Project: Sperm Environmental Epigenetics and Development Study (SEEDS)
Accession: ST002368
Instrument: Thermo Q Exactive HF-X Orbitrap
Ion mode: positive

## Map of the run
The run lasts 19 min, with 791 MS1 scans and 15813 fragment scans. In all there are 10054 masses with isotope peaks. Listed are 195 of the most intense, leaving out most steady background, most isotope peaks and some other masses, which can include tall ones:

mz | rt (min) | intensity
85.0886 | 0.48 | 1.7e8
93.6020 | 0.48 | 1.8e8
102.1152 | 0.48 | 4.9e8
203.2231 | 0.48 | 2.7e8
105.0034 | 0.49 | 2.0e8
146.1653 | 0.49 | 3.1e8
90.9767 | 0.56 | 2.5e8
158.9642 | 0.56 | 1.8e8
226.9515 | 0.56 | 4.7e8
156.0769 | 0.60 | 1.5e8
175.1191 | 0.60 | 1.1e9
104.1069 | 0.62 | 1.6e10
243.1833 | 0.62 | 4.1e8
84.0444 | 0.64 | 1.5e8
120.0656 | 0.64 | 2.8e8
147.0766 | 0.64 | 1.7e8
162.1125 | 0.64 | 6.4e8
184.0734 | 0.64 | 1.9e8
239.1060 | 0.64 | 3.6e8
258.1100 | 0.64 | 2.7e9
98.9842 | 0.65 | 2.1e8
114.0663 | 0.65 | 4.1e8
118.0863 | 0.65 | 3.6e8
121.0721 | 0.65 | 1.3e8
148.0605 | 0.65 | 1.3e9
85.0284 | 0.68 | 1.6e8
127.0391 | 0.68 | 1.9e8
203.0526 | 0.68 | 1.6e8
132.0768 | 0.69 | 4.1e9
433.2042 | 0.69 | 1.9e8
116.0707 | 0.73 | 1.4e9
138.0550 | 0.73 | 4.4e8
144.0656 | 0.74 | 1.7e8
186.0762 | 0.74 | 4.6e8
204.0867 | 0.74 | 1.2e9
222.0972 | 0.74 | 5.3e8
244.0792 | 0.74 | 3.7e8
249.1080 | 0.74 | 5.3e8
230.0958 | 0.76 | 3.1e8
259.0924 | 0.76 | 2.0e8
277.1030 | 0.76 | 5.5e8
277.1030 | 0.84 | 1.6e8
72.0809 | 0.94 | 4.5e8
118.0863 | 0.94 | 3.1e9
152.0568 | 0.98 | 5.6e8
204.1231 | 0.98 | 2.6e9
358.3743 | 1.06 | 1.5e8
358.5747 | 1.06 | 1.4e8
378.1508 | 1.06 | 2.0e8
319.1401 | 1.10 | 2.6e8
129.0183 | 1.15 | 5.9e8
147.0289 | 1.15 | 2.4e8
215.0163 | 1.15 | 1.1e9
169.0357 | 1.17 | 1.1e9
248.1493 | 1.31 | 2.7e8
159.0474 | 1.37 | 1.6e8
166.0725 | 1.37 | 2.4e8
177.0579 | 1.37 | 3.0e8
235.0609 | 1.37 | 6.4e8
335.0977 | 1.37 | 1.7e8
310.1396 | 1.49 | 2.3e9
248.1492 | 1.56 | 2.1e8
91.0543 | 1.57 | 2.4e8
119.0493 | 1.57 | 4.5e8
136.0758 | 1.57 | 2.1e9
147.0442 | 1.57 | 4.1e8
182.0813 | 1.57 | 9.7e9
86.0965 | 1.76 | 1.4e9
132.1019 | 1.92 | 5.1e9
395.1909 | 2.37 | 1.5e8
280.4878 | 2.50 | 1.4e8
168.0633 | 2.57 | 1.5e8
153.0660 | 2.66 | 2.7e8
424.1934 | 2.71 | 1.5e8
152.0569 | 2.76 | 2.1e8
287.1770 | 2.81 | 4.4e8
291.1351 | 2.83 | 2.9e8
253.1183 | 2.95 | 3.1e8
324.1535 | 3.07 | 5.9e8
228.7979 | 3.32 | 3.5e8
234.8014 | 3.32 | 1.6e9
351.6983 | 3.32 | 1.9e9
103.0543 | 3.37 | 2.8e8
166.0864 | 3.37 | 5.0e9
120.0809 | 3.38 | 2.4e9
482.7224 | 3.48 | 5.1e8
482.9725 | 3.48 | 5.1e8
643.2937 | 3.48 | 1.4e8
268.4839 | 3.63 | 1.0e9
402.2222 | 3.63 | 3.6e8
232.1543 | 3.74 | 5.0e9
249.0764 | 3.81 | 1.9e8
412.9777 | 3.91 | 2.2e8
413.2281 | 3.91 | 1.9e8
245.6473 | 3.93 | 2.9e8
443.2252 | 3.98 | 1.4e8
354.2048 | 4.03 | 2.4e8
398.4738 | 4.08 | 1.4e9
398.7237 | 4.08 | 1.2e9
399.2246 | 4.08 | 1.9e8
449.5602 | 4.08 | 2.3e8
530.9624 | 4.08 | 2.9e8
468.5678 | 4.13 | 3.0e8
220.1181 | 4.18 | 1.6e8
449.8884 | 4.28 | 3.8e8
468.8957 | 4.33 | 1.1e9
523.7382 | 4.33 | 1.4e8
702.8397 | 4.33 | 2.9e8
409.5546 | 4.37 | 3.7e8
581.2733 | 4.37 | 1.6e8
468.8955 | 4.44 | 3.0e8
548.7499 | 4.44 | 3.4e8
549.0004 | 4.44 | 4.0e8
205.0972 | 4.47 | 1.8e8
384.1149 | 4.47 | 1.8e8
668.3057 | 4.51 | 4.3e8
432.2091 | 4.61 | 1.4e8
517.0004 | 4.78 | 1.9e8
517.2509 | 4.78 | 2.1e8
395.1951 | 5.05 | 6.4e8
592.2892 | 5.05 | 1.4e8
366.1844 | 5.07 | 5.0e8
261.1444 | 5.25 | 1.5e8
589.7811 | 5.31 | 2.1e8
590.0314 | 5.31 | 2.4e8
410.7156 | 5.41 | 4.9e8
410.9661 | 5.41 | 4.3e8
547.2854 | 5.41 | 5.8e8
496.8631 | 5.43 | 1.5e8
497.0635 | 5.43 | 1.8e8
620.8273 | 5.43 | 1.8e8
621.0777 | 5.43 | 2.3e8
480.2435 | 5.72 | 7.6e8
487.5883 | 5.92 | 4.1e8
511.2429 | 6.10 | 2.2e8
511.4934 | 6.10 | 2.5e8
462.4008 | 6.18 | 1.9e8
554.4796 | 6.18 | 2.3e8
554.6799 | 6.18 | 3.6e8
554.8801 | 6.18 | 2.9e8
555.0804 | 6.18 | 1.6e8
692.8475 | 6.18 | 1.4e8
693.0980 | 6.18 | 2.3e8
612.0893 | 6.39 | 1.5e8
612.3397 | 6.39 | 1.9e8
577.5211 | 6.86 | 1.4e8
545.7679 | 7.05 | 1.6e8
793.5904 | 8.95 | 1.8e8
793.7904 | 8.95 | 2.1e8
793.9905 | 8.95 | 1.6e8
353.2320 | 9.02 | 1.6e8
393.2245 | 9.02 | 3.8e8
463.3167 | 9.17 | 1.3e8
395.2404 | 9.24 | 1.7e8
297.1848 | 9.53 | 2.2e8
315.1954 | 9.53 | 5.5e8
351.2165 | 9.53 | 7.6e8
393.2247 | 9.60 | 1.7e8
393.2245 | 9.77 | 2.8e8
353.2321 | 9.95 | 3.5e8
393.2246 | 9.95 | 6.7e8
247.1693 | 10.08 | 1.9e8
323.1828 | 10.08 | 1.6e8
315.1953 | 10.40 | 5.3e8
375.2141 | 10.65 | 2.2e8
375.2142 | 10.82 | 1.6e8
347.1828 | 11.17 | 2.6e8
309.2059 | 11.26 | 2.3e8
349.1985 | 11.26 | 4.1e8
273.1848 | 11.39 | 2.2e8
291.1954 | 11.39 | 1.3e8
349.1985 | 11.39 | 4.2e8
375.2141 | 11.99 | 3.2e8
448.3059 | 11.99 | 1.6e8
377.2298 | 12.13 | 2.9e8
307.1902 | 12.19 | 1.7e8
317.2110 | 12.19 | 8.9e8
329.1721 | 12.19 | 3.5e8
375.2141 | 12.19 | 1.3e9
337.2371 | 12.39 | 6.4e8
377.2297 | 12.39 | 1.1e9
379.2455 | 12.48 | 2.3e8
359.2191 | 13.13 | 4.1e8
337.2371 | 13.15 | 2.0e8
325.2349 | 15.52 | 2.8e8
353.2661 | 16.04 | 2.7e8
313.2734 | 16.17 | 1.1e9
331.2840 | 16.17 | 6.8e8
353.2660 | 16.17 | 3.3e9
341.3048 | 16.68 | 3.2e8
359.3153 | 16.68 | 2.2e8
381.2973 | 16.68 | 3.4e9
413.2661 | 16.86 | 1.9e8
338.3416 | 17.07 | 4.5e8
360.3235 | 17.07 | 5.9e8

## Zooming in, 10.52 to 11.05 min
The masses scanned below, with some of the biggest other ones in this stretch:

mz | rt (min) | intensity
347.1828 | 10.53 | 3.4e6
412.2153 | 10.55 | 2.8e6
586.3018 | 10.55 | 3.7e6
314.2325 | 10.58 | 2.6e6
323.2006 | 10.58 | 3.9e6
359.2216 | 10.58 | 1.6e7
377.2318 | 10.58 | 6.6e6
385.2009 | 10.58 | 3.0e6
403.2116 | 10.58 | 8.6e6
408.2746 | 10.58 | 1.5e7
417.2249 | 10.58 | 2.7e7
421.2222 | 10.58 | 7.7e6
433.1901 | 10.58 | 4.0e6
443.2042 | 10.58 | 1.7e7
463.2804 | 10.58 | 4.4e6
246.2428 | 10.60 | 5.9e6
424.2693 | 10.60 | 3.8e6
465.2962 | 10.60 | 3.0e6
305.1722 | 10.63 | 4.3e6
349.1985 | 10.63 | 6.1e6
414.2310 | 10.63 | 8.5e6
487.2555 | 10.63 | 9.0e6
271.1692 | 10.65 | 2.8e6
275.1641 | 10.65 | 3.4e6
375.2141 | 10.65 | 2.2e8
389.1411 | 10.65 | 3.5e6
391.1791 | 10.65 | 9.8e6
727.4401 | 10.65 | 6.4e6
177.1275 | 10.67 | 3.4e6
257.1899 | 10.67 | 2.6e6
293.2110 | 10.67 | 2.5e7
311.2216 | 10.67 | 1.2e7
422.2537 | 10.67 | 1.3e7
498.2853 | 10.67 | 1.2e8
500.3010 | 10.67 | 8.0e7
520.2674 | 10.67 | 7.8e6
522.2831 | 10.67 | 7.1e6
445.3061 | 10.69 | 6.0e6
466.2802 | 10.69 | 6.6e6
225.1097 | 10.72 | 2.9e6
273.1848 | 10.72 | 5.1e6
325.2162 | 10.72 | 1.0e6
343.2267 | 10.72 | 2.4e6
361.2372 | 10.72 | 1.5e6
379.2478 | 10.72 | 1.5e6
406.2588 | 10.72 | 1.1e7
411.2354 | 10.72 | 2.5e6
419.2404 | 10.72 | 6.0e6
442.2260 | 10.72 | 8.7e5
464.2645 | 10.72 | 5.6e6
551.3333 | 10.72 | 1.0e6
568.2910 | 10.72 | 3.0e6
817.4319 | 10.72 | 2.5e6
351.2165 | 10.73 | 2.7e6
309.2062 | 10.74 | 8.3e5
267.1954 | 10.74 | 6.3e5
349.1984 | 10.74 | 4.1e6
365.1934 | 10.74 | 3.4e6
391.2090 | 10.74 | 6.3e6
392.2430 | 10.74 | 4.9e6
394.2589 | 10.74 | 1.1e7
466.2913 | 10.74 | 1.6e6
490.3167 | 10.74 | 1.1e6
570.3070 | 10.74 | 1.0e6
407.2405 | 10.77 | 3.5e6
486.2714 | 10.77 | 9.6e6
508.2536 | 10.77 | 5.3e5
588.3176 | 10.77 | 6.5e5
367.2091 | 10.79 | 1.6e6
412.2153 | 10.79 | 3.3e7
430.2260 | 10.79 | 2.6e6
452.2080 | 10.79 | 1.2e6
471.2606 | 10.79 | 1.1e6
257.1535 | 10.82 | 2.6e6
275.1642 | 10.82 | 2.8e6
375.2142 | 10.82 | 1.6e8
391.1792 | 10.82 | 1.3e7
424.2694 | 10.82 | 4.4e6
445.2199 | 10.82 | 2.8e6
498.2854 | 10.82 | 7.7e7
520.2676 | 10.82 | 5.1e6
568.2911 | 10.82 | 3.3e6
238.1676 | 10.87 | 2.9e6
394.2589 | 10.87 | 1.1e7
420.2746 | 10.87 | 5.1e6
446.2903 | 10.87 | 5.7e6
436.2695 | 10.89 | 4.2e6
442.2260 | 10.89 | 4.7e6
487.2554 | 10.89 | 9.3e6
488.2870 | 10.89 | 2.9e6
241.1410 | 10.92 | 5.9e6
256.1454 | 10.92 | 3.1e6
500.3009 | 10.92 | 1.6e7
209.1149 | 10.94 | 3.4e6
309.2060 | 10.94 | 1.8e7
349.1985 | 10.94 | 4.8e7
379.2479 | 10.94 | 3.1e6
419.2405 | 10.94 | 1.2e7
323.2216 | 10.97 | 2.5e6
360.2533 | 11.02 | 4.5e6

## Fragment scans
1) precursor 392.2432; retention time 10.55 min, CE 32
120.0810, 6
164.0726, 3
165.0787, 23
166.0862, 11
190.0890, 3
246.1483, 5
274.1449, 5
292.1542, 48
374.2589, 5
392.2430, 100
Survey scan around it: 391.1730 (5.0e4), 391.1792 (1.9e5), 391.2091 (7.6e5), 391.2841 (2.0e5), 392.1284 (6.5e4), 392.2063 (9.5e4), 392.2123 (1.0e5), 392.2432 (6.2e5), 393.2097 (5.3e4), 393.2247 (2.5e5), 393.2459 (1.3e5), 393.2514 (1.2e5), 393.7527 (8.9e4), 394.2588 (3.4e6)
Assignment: Ion formula C22H34NO5+; adduct and structure open. This scan alone may not settle the call. (p = 0.97).
Peaks: 392.2430: precursor; 292.1542: C16H22NO4+; 274.1449: C16H20NO3+; 246.1483: C15H20NO2+; 166.0862: C9H12NO2+; 165.0787: C9H11NO2+•; 120.0810: C8H10N+

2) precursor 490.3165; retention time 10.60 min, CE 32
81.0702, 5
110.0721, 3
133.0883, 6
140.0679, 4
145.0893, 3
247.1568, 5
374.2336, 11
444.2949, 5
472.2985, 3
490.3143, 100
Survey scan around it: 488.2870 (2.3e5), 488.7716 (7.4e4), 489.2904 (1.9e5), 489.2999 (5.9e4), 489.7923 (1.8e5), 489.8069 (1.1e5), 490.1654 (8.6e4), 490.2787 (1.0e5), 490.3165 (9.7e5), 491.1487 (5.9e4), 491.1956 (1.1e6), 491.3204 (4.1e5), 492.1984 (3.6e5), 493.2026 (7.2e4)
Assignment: Ion formula C28H44NO6+; adduct and structure open. This scan alone may not settle the call. (p = 0.93).
Peaks: 490.3143: precursor; 374.2336: C22H32NO4+; 247.1568: C15H21NO2+•; 145.0893: C10H11N+•; 81.0702: C6H9+

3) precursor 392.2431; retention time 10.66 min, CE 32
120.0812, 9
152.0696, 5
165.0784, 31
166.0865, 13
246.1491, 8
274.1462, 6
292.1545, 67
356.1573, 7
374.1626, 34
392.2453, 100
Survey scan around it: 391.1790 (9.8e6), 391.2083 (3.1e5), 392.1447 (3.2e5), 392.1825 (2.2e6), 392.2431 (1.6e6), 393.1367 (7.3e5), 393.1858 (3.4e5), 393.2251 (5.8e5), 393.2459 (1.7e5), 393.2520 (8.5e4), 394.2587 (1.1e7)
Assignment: Ion formula C22H34NO5+; adduct and structure open. This ion alone may not settle the call. (p = 0.95).
Peaks: 392.2453: precursor; 292.1545: C16H22NO4+; 246.1491: C15H20NO2+; 166.0865: C9H12NO2+; 165.0784: C9H11NO2+•; 120.0812: C8H10N+

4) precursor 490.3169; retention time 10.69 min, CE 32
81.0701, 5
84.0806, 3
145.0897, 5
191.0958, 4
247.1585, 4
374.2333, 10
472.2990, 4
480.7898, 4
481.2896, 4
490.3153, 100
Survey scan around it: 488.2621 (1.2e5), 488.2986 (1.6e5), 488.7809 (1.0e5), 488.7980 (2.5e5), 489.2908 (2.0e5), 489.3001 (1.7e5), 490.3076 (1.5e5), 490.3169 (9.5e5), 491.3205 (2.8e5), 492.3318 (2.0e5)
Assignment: Ion formula C28H44NO6+; adduct and structure open. This scan alone may not settle the call. (p = 0.93).
Peaks: 490.3153: precursor; 374.2333: C22H32NO4+; 145.0897: C10H11N+•; 84.0806: C5H10N+; 81.0701: C6H9+

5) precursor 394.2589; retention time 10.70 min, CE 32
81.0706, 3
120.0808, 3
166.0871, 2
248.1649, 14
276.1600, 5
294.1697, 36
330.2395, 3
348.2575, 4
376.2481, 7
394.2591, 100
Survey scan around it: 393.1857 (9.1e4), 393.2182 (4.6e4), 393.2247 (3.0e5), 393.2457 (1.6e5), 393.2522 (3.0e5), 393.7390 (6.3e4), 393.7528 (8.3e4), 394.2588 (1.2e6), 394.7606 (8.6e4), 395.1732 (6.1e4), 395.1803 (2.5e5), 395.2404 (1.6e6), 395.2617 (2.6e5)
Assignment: Ion formula C22H36NO5+; adduct and structure open. (p = 0.99).
Peaks: 394.2591: precursor; 376.2481: C22H34NO4+; 294.1697: C16H24NO4+; 276.1600: C16H22NO3+; 248.1649: C15H22NO2+; 166.0871: C9H12NO2+; 120.0808: C8H10N+; 81.0706: C6H9+

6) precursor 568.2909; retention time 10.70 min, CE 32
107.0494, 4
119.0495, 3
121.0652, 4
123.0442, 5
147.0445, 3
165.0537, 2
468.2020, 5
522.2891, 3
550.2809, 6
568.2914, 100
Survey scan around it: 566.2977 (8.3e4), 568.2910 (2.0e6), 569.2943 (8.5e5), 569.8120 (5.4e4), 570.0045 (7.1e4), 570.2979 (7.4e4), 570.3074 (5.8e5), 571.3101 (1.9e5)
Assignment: Tentative composition C32H42NO8+. (p = 0.68).
Structure candidates for C32H41NO8 [M+H]+, most likely first: CC12CCC3C(CCC4(O)CC(O)CCC34C=NC(Cc3ccc(O)cc3)C(=O)O)C1(O)CCC2C1=CC(=O)OC1 (in silico) (0.15); none of these (0.85)
Peaks: 568.2914: precursor; 550.2809: C32H40NO7+; 468.2020: C26H30NO7+; 147.0445: C9H7O2+; 123.0442: C7H7O2+; 121.0652: C8H9O+; 119.0495: C8H7O+; 107.0494: C7H7O+

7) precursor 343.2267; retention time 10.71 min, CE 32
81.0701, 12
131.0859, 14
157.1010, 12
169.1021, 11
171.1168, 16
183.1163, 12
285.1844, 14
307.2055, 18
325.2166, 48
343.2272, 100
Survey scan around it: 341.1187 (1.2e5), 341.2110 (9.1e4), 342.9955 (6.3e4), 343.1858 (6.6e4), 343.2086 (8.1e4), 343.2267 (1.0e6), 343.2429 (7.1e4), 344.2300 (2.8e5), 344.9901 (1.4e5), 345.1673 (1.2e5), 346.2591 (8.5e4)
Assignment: Ion formula C22H31O3+; adduct and structure open. (p = 1.00).
Peaks: 343.2272: precursor; 325.2166: C22H29O2+; 307.2055: C22H27O+; 285.1844: C19H25O2+; 183.1163: C14H15+; 171.1168: C13H15+; 169.1021: C13H13+; 157.1010: C12H13+; 131.0859: C10H11+; 81.0701: C6H9+

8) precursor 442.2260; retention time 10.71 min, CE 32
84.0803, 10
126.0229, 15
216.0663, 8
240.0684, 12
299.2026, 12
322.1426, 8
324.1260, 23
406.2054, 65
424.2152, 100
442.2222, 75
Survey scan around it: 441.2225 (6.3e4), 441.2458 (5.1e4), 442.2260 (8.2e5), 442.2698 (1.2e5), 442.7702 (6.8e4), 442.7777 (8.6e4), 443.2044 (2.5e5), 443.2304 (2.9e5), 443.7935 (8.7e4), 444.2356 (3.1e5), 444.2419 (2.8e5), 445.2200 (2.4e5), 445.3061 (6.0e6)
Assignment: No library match. No confident formula. Precursor loses H2O to 424.2152, 2 H2O to 406.2054.

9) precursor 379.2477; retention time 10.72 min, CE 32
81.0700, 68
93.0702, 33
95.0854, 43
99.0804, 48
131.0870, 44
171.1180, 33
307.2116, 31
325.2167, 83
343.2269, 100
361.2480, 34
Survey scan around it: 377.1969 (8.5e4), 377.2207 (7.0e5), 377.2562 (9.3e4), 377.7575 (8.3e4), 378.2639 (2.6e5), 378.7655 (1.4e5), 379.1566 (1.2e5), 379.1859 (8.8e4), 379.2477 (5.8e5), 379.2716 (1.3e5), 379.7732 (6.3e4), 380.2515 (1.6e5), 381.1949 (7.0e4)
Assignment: Ion formula C22H35O5+; adduct and structure open. (p = 1.00).
Peaks: 343.2269: C22H31O3+; 325.2167: C22H29O2+; 171.1180: C13H15+; 99.0804: C6H11O+; 95.0854: C7H11+; 93.0702: C7H9+; 81.0700: C6H9+

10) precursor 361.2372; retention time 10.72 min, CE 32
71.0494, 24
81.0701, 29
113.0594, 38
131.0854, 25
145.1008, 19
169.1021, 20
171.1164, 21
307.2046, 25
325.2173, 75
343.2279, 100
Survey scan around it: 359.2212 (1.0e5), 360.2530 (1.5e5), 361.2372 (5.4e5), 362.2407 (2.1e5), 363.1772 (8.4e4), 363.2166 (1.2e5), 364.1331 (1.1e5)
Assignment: Elutes with scan 9, and the two masses fit one molecule, C22H34O5, as [M+H]+ there and [M+H-H2O]+ here. So this ion is probably C22H33O4+.
Peaks: 343.2279: C22H31O3+; 325.2173: C22H29O2+; 171.1164: C13H15+; 169.1021: C13H13+; 145.1008: C11H13+; 131.0854: C10H11+; 81.0701: C6H9+; 71.0494: C4H7O+

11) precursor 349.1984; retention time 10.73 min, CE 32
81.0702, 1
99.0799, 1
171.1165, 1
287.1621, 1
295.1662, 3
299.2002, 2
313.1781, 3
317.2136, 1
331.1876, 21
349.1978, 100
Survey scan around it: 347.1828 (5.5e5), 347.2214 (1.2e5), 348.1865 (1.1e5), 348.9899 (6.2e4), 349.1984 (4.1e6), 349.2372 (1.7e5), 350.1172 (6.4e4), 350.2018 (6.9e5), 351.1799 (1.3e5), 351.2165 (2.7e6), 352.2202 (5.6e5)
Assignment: Ion C18H30NaO5+, likely [M+Na]+ of C18H30O5; structure open. (p = 0.79).
Peaks: 349.1978: precursor; 331.1876: C18H28NaO4+; 287.1621: C16H24NaO3+

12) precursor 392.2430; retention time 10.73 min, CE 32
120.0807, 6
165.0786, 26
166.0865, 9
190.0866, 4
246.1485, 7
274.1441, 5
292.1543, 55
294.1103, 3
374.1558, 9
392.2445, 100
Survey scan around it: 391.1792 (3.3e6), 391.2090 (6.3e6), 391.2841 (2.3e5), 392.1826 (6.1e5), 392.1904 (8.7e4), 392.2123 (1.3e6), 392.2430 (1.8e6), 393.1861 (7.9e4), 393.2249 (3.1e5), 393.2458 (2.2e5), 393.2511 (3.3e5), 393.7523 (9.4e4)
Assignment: Ion formula C22H34NO5+; adduct and structure open. This ion alone may not settle the call. (p = 0.90).
Peaks: 392.2445: precursor; 292.1543: C16H22NO4+; 274.1441: C16H20NO3+; 246.1485: C15H20NO2+; 190.0866: C11H12NO2+; 166.0865: C9H12NO2+; 165.0786: C9H11NO2+•; 120.0807: C8H10N+

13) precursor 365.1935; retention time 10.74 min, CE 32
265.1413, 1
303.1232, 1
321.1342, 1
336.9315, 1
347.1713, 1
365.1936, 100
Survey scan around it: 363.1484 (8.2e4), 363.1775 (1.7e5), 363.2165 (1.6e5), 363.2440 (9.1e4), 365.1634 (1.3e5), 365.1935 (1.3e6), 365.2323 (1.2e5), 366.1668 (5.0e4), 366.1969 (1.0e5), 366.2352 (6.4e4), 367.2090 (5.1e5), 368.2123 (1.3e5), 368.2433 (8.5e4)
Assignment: Tentative composition C18H30NaO6+. This ion alone may not settle the call.

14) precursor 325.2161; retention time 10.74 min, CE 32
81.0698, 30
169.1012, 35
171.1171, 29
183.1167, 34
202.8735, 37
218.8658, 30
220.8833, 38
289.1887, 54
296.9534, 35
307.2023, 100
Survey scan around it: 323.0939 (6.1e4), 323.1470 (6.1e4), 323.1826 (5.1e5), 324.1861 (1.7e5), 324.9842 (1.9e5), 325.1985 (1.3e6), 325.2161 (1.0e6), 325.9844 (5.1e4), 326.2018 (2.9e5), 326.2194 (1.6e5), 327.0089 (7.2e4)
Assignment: Comes out with scan 10, and together they fit one molecule, C22H32O4, as [M+H]+ there and [M+H-2H2O]+ here. So this ion is probably C22H29O2+.
Peaks: 183.1167: C14H15+; 171.1171: C13H15+; 169.1012: C13H13+; 81.0698: C6H9+

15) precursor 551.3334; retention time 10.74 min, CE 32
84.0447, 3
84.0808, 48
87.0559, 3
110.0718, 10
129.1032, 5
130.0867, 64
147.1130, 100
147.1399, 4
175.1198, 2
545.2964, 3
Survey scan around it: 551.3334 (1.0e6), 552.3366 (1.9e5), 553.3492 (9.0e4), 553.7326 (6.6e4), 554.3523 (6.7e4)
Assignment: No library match. Formula candidates: C29H47N2O8+ 0.51. If C29H47N2O8+: assigned ions: 147.1130 C6H15N2O2+, 130.0867 C6H12NO2+, 129.1032 C6H13N2O+, 84.0808 C5H10N+.

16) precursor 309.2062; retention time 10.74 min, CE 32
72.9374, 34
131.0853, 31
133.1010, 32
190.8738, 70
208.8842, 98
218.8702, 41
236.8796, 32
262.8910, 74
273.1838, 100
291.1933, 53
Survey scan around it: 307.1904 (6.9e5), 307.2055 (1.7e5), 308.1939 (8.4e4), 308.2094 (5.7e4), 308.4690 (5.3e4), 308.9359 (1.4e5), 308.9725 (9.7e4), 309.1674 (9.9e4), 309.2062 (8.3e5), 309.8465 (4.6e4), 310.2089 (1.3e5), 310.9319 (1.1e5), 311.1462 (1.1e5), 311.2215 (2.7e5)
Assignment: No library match. No confident formula. Small ions: 133.1010 C10H13+, 131.0853 C10H11+.

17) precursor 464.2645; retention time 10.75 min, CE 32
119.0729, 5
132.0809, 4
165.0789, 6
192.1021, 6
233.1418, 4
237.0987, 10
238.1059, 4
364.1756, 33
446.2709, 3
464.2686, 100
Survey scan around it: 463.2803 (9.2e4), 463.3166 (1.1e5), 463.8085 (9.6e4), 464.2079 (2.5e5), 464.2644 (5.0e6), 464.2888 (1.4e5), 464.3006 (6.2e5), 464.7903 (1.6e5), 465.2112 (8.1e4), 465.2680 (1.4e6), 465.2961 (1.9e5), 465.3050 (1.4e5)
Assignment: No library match. No confident formula. Small ions: 132.0809 C9H10N+.

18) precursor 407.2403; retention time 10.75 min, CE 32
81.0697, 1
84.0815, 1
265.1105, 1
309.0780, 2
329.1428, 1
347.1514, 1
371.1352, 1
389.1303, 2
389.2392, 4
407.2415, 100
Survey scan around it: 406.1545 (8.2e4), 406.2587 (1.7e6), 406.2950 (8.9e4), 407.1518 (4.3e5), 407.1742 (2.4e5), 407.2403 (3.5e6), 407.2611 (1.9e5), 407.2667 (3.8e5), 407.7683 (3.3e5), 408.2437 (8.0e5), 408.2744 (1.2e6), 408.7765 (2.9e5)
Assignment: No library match. No confident formula. Small ions: 81.0697 C6H9+.

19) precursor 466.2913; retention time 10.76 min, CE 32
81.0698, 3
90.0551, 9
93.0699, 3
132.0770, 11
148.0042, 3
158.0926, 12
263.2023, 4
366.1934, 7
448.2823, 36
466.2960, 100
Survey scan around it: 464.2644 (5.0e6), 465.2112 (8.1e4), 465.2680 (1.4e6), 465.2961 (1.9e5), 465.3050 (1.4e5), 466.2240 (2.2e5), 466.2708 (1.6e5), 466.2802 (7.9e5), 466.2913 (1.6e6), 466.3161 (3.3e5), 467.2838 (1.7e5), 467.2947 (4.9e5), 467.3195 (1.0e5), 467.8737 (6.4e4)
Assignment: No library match. Formula candidates: C24H40N3O6+ 0.96. The first would be C24H39N3O6 as [M+H]+. If C24H40N3O6+: assigned ions: 448.2823 C24H38N3O5+, 158.0926 C6H12N3O2+, 132.0770 C4H10N3O2+, 93.0699 C7H9+, 90.0551 C3H8NO2+, 81.0698 C6H9+. Precursor loses H2O to 448.2823. The spectrum may be mixed.

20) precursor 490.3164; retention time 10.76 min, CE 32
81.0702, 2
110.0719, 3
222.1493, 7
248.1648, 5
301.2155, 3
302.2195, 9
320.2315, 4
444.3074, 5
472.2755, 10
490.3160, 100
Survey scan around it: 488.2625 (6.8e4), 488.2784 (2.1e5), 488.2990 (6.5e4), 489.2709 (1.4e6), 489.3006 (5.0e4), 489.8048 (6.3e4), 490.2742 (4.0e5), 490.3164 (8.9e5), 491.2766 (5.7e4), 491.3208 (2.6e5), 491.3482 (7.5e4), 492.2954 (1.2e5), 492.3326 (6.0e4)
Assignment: Ion formula C28H44NO6+; adduct and structure open. This scan alone may not settle the call. (p = 0.93).
Peaks: 490.3160: precursor; 301.2155: C20H29O2+; 248.1648: C15H22NO2+; 222.1493: C13H20NO2+; 81.0702: C6H9+

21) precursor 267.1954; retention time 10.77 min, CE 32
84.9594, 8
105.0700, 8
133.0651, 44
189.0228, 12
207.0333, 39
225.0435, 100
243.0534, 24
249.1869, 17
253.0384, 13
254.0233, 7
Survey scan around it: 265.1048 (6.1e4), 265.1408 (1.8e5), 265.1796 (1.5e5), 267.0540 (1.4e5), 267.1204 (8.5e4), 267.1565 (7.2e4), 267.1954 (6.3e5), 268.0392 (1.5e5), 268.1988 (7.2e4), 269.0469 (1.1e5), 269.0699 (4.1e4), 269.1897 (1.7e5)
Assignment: Tentative composition C16H27O3+. This ion alone may not settle the call. Some main peaks are unassigned, so the spectrum may be mixed.

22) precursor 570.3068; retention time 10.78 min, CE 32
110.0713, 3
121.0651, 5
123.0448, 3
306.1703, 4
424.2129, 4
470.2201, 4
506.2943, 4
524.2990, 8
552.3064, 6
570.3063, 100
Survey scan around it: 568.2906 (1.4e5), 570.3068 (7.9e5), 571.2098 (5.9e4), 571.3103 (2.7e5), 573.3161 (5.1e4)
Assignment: Tentative composition C32H44NO8+.

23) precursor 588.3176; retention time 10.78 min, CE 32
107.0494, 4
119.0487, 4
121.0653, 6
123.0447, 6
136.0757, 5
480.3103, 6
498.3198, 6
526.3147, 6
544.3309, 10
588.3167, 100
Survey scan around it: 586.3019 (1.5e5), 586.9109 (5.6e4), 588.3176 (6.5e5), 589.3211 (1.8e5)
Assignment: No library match. No confident formula. Small ions: 136.0757 C8H10NO+, 123.0447 C7H7O2+, 121.0653 C8H9O+, 107.0494 C7H7O+. Commonly read as 136.0757 (tyrosine immonium), though other structures fit.

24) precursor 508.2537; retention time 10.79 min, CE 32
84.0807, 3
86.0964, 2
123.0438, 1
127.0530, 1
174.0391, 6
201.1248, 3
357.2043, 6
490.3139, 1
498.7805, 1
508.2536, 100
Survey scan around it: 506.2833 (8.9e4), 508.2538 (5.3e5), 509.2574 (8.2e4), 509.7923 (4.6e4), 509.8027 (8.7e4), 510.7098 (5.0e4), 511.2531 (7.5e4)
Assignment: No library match. No confident formula. Small ions: 123.0438 C7H7O2+, 86.0964 C5H12N+, 84.0807 C5H10N+. Commonly read as 86.0964 (leucine or isoleucine immonium), 84.0807 (lysine or pipecolate immonium), though other structures fit.

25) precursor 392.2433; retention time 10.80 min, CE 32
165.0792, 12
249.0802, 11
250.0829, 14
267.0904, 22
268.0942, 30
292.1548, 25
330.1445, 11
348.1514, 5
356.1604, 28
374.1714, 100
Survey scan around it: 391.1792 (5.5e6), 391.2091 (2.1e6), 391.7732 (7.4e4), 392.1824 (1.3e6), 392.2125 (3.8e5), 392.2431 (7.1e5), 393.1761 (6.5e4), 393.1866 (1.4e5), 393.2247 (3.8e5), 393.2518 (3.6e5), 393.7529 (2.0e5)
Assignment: Ion formula C22H34NO5+; adduct and structure open. This ion alone may not settle the call. The spectrum may be mixed.

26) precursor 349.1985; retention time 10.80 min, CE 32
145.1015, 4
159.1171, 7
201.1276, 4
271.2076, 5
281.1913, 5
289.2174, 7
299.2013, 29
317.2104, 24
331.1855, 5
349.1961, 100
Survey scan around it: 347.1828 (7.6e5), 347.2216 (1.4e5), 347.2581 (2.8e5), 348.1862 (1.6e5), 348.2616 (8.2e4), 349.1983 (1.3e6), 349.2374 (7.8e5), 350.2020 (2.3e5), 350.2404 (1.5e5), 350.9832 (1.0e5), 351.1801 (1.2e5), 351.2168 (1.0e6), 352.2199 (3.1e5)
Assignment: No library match. No confident formula. Small ions: 159.1171 C12H15+, 145.1015 C11H13+.

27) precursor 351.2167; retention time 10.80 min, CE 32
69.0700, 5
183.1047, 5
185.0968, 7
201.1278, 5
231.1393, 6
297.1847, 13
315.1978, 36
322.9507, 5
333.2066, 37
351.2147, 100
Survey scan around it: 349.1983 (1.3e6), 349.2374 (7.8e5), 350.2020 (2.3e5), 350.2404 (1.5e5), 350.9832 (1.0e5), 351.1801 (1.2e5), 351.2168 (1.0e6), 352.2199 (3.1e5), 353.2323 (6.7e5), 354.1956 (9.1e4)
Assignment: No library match. No confident formula. Precursor loses H2O to 333.2066, 3 H2O to 297.1847. Small ions: 69.0700 C5H9+.

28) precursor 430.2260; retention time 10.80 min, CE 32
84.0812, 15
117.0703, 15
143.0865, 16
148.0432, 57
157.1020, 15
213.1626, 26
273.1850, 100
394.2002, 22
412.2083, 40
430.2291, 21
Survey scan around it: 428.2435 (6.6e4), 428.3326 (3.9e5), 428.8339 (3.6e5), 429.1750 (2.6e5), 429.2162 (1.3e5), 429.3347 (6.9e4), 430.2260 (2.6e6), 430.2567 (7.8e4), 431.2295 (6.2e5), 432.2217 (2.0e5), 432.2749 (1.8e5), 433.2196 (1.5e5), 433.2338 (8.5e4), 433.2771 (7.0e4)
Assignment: Tentative composition C21H36NO6S+. This ion alone may not settle the call. (p = 0.77).
Peaks: 430.2291: precursor; 273.1850: C18H25O2+; 157.1020: C12H13+; 148.0432: C5H10NO2S+; 143.0865: C11H11+; 117.0703: C9H9+; 84.0812: C5H10N+

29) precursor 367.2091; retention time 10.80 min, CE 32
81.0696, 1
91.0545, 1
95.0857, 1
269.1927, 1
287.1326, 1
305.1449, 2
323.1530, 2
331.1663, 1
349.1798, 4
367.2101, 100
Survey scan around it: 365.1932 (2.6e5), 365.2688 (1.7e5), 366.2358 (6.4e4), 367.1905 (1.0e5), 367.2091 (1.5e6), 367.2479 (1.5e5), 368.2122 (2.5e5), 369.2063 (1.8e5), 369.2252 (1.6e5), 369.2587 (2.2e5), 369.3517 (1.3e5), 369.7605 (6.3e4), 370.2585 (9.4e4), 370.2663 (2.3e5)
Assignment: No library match. No confident formula. Small ions: 95.0857 C7H11+, 91.0545 C7H7+, 81.0696 C6H9+. Commonly read as 91.0545 (benzyl or tropylium), though other structures fit.

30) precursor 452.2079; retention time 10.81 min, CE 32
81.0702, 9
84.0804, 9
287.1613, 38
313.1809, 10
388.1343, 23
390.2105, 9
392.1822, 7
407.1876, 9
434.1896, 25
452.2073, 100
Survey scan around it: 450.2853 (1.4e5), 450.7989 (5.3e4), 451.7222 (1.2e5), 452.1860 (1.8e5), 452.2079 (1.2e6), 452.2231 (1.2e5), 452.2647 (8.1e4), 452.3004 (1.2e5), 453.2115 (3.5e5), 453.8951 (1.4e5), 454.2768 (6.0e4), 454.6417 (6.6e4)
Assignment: Comes out with scan 28, and the two masses fit one molecule, C21H35NO6S, as [M+H]+ there and [M+Na]+ here. Going by this scan only: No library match. No confident formula. Precursor loses CH3NO to 407.1876. Small ions: 84.0804 C5H10N+, 81.0702 C6H9+. Commonly read as 84.0804 (lysine or pipecolate immonium), though other structures fit.

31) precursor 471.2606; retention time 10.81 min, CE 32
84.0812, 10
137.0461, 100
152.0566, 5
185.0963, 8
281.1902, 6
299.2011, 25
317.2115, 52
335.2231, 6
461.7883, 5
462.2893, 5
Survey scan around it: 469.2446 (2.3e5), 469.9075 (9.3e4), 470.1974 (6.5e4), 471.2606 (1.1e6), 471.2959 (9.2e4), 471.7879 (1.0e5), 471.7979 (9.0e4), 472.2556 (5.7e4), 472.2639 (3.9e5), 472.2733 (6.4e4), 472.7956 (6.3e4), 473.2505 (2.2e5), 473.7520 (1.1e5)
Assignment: Tentative composition C25H35N4O5+. This ion alone may not settle the call. (p = 0.74).
Peaks: 317.2115: C20H29O3+; 299.2011: C20H27O2+; 281.1902: C20H25O+; 185.0963: C13H13O+; 137.0461: C5H5N4O+; 84.0812: C5H10N+

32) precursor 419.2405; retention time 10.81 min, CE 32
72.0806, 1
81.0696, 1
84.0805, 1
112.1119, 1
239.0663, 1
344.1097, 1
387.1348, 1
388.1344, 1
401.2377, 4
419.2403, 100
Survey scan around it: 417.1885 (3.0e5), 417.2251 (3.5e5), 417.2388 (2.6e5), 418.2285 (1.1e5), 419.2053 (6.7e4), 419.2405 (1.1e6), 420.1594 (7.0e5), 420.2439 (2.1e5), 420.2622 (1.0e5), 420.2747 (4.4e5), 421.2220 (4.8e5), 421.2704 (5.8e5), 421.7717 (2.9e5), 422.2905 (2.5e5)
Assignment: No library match. No confident formula. Small ions: 112.1119 C7H14N+, 84.0805 C5H10N+, 81.0696 C6H9+, 72.0806 C4H10N+. Commonly read as 84.0805 (lysine or pipecolate immonium), though other structures fit.

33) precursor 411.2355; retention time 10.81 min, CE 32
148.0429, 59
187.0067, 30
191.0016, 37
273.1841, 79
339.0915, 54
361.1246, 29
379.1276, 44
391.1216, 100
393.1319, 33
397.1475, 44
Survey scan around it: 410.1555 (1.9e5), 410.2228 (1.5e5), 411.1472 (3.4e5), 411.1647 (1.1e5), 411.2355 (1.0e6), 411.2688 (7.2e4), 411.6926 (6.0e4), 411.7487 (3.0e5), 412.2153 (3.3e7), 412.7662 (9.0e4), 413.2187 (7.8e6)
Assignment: Tentative composition C20H36NaO7+. This ion alone may not settle the call. Some main peaks are unassigned, so the spectrum may be mixed.

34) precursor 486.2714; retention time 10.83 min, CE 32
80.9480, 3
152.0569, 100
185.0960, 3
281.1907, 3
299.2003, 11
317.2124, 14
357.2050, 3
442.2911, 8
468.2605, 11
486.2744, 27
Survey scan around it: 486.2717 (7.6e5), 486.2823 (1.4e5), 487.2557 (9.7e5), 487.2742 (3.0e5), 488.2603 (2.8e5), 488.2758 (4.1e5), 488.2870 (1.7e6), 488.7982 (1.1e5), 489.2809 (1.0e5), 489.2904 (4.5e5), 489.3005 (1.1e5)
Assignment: Tentative composition C25H36N5O5+. (p = 0.66).
Peaks: 486.2744: precursor; 468.2605: C25H34N5O4+; 317.2124: C20H29O3+; 299.2003: C20H27O2+; 152.0569: C5H6N5O+

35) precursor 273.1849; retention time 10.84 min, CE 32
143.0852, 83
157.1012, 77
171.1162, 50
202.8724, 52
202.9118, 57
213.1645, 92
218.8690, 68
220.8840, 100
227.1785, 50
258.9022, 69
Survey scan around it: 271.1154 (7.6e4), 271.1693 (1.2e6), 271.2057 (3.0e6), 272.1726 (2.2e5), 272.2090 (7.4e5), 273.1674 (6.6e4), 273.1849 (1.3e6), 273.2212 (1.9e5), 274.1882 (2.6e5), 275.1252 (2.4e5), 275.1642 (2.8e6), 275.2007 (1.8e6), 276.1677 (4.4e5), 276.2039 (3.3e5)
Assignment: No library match. No confident formula. Precursor loses CH2O2 to 227.1785, C2H4O2 to 213.1645. Small ions: 157.1012 C12H13+, 143.0852 C11H11+.

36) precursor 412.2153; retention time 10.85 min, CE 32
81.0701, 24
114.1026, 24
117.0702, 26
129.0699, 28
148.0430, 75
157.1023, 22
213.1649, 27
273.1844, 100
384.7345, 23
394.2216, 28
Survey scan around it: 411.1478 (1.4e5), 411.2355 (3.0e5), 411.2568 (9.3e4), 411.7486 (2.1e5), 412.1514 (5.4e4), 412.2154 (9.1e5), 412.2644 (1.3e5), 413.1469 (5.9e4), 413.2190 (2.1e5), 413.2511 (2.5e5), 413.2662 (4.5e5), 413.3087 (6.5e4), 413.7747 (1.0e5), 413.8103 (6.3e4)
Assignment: Elutes with scan 28, and the two masses fit one molecule, C21H35NO6S, as [M+H]+ there and [M+H-H2O]+ here. So this ion is probably C21H34NO5S+.
Peaks: 273.1844: C18H25O2+; 213.1649: C16H21+; 157.1023: C12H13+; 148.0430: C5H10NO2S+; 129.0699: C10H9+; 117.0702: C9H9+; 81.0701: C6H9+

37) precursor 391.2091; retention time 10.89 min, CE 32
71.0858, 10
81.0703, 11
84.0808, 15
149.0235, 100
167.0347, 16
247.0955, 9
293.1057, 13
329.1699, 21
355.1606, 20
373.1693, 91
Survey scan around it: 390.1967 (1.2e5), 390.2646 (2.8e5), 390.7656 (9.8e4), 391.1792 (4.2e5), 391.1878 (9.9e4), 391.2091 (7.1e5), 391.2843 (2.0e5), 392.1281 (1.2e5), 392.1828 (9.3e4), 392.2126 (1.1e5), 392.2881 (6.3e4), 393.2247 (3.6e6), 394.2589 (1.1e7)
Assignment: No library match. No confident formula. Small ions: 84.0808 C5H10N+, 81.0703 C6H9+, 71.0858 C5H11+. Commonly read as 84.0808 (lysine or pipecolate immonium), though other structures fit. The spectrum may be mixed.

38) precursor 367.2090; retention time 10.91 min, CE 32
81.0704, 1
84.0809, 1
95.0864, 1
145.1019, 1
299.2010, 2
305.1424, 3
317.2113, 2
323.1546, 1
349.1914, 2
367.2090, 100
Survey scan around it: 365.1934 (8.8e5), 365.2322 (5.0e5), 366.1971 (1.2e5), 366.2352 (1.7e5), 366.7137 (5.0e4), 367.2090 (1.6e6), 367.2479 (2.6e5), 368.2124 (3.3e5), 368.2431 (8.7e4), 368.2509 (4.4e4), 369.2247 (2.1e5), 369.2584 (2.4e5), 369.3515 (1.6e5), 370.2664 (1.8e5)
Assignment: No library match. No confident formula. Small ions: 84.0809 C5H10N+, 81.0704 C6H9+. Commonly read as 84.0809 (lysine or pipecolate immonium), though other structures fit.

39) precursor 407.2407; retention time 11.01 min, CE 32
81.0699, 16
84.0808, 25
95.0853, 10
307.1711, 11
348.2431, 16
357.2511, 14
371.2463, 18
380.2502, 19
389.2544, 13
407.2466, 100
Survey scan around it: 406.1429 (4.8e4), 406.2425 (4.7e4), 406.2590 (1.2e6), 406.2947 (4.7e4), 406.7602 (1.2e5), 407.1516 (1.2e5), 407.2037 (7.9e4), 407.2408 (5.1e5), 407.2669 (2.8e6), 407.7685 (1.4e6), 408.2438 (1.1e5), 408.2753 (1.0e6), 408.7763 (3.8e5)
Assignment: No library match. No confident formula. Small ions: 95.0853 C7H11+, 84.0808 C5H10N+, 81.0699 C6H9+. Commonly read as 84.0808 (lysine or pipecolate immonium), though other structures fit. The spectrum may be mixed.

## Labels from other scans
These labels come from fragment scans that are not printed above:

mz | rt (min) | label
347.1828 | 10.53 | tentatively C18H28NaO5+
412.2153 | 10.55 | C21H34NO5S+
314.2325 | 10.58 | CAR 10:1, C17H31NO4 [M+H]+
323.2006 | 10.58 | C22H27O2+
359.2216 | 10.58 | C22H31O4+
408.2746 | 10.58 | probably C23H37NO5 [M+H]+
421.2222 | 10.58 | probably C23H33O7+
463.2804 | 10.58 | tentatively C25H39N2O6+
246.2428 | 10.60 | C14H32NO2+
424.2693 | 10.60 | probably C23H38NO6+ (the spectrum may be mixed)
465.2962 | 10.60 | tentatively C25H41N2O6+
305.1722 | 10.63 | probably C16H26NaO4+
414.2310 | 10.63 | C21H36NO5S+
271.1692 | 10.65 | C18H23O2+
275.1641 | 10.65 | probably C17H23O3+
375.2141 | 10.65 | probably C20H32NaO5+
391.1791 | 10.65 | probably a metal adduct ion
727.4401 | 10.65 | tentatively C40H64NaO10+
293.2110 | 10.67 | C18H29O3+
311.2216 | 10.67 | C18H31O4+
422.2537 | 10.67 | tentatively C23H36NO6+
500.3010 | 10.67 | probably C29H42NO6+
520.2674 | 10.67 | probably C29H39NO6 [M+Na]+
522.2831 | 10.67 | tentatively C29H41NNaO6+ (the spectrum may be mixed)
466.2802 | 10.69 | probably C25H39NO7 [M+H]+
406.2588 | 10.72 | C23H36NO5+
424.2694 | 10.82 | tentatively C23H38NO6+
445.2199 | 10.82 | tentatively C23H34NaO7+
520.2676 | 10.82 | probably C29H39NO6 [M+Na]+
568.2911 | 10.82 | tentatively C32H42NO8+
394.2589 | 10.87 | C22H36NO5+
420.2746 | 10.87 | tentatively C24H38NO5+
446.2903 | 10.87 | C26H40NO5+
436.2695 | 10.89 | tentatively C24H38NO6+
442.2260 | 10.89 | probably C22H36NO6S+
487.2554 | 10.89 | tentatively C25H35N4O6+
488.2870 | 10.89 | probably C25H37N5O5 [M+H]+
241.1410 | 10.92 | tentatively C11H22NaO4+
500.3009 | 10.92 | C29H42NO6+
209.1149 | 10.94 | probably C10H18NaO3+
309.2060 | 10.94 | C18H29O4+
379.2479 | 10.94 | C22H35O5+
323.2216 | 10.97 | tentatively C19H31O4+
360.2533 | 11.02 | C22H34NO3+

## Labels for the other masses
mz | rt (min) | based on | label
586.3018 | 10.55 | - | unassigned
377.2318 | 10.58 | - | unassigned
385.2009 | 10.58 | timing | probably [M+H-2H2O]+ of the molecule that gives 421.2222 (C23H32O7)
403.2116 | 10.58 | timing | probably [M+H-H2O]+ of the molecule that gives 421.2222 (C23H32O7)
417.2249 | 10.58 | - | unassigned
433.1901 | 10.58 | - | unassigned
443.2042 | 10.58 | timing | probably [M+Na]+ of the molecule that gives 421.2222 (C23H32O7)
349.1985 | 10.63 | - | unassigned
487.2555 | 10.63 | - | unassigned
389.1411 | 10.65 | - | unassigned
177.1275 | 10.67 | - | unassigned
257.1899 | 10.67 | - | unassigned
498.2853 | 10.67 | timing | probably [M+H]+ of the molecule that gives 520.2674 (C29H39NO6)
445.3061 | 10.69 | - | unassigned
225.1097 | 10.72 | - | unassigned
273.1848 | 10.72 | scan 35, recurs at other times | unassigned (perhaps background, or a peak's tail)
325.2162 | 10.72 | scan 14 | C22H29O2+ (the spectrum may be mixed)
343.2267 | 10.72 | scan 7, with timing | probably [M+H-2H2O]+ of the molecule that gives 379.2478 (C22H34O5)
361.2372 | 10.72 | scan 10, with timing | probably [M+H-H2O]+ of the molecule that gives 379.2478 (C22H34O5)
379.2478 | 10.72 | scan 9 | C22H35O5+, which with 361.2372 and 343.2267 fits [M+H]+ of C22H34O5
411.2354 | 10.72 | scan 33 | tentatively C20H36NaO7+ (the spectrum may be mixed)
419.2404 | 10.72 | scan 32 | unassigned
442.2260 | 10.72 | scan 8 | unassigned
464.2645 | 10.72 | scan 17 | unassigned
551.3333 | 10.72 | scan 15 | unassigned
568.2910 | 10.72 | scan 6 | tentatively C32H42NO8+
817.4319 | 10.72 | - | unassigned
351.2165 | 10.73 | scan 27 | unassigned
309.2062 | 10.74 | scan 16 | unassigned
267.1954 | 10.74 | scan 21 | tentatively C16H27O3+ (the spectrum may be mixed)
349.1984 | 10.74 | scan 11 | probably C18H30O5 [M+Na]+
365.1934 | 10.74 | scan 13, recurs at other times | tentatively C18H30NaO6+ (perhaps background, or a peak's tail)
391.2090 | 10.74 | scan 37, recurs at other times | unassigned (perhaps background, or a peak's tail)
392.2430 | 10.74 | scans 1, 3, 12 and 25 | probably C22H34NO5+
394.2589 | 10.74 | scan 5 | C22H36NO5+
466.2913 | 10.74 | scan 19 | unassigned
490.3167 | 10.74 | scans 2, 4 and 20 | probably C28H44NO6+
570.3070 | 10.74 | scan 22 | tentatively C32H44NO8+
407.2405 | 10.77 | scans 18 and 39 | unassigned
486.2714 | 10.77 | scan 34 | tentatively C25H36N5O5+
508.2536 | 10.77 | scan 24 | unassigned
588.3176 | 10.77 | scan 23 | unassigned
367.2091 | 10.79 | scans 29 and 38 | unassigned
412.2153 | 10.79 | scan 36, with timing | probably [M+H-H2O]+ of the molecule that gives 430.2260 (tentatively C21H35NO6S)
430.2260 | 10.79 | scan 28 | tentatively C21H36NO6S+, which with 452.2080 and 412.2153 fits [M+H]+ of C21H35NO6S
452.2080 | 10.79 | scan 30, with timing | probably [M+Na]+ of the molecule that gives 430.2260 (tentatively C21H35NO6S)
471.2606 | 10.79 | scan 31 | tentatively C25H35N4O5+
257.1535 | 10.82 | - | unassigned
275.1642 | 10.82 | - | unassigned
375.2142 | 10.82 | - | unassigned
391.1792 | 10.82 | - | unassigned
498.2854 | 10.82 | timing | probably [M+H]+ of the molecule that gives 520.2676 (C29H39NO6)
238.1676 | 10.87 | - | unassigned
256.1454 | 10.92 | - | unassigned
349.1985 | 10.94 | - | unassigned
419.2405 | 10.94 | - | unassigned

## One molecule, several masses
- At 10.58 min, 4 masses probably come from one molecule, C23H32O7: 421.2222 [M+H]+, 443.2042 [M+Na]+, 403.2116 [M+H-H2O]+ and 385.2009 [M+H-2H2O]+.
- At 10.67 min, 2 masses probably come from one molecule, C29H39NO6: 520.2674 [M+Na]+ and 498.2853 [M+H]+.
- At 10.72 min, 3 masses probably come from one molecule, C22H34O5: 379.2478 [M+H]+, 361.2372 [M+H-H2O]+ and 343.2267 [M+H-2H2O]+.
- At 10.79 min, 3 masses probably come from one molecule, C21H35NO6S: 430.2260 [M+H]+, 452.2080 [M+Na]+ and 412.2153 [M+H-H2O]+.
- At 10.82 min, 2 masses probably come from one molecule, C29H39NO6: 520.2676 [M+Na]+ and 498.2854 [M+H]+.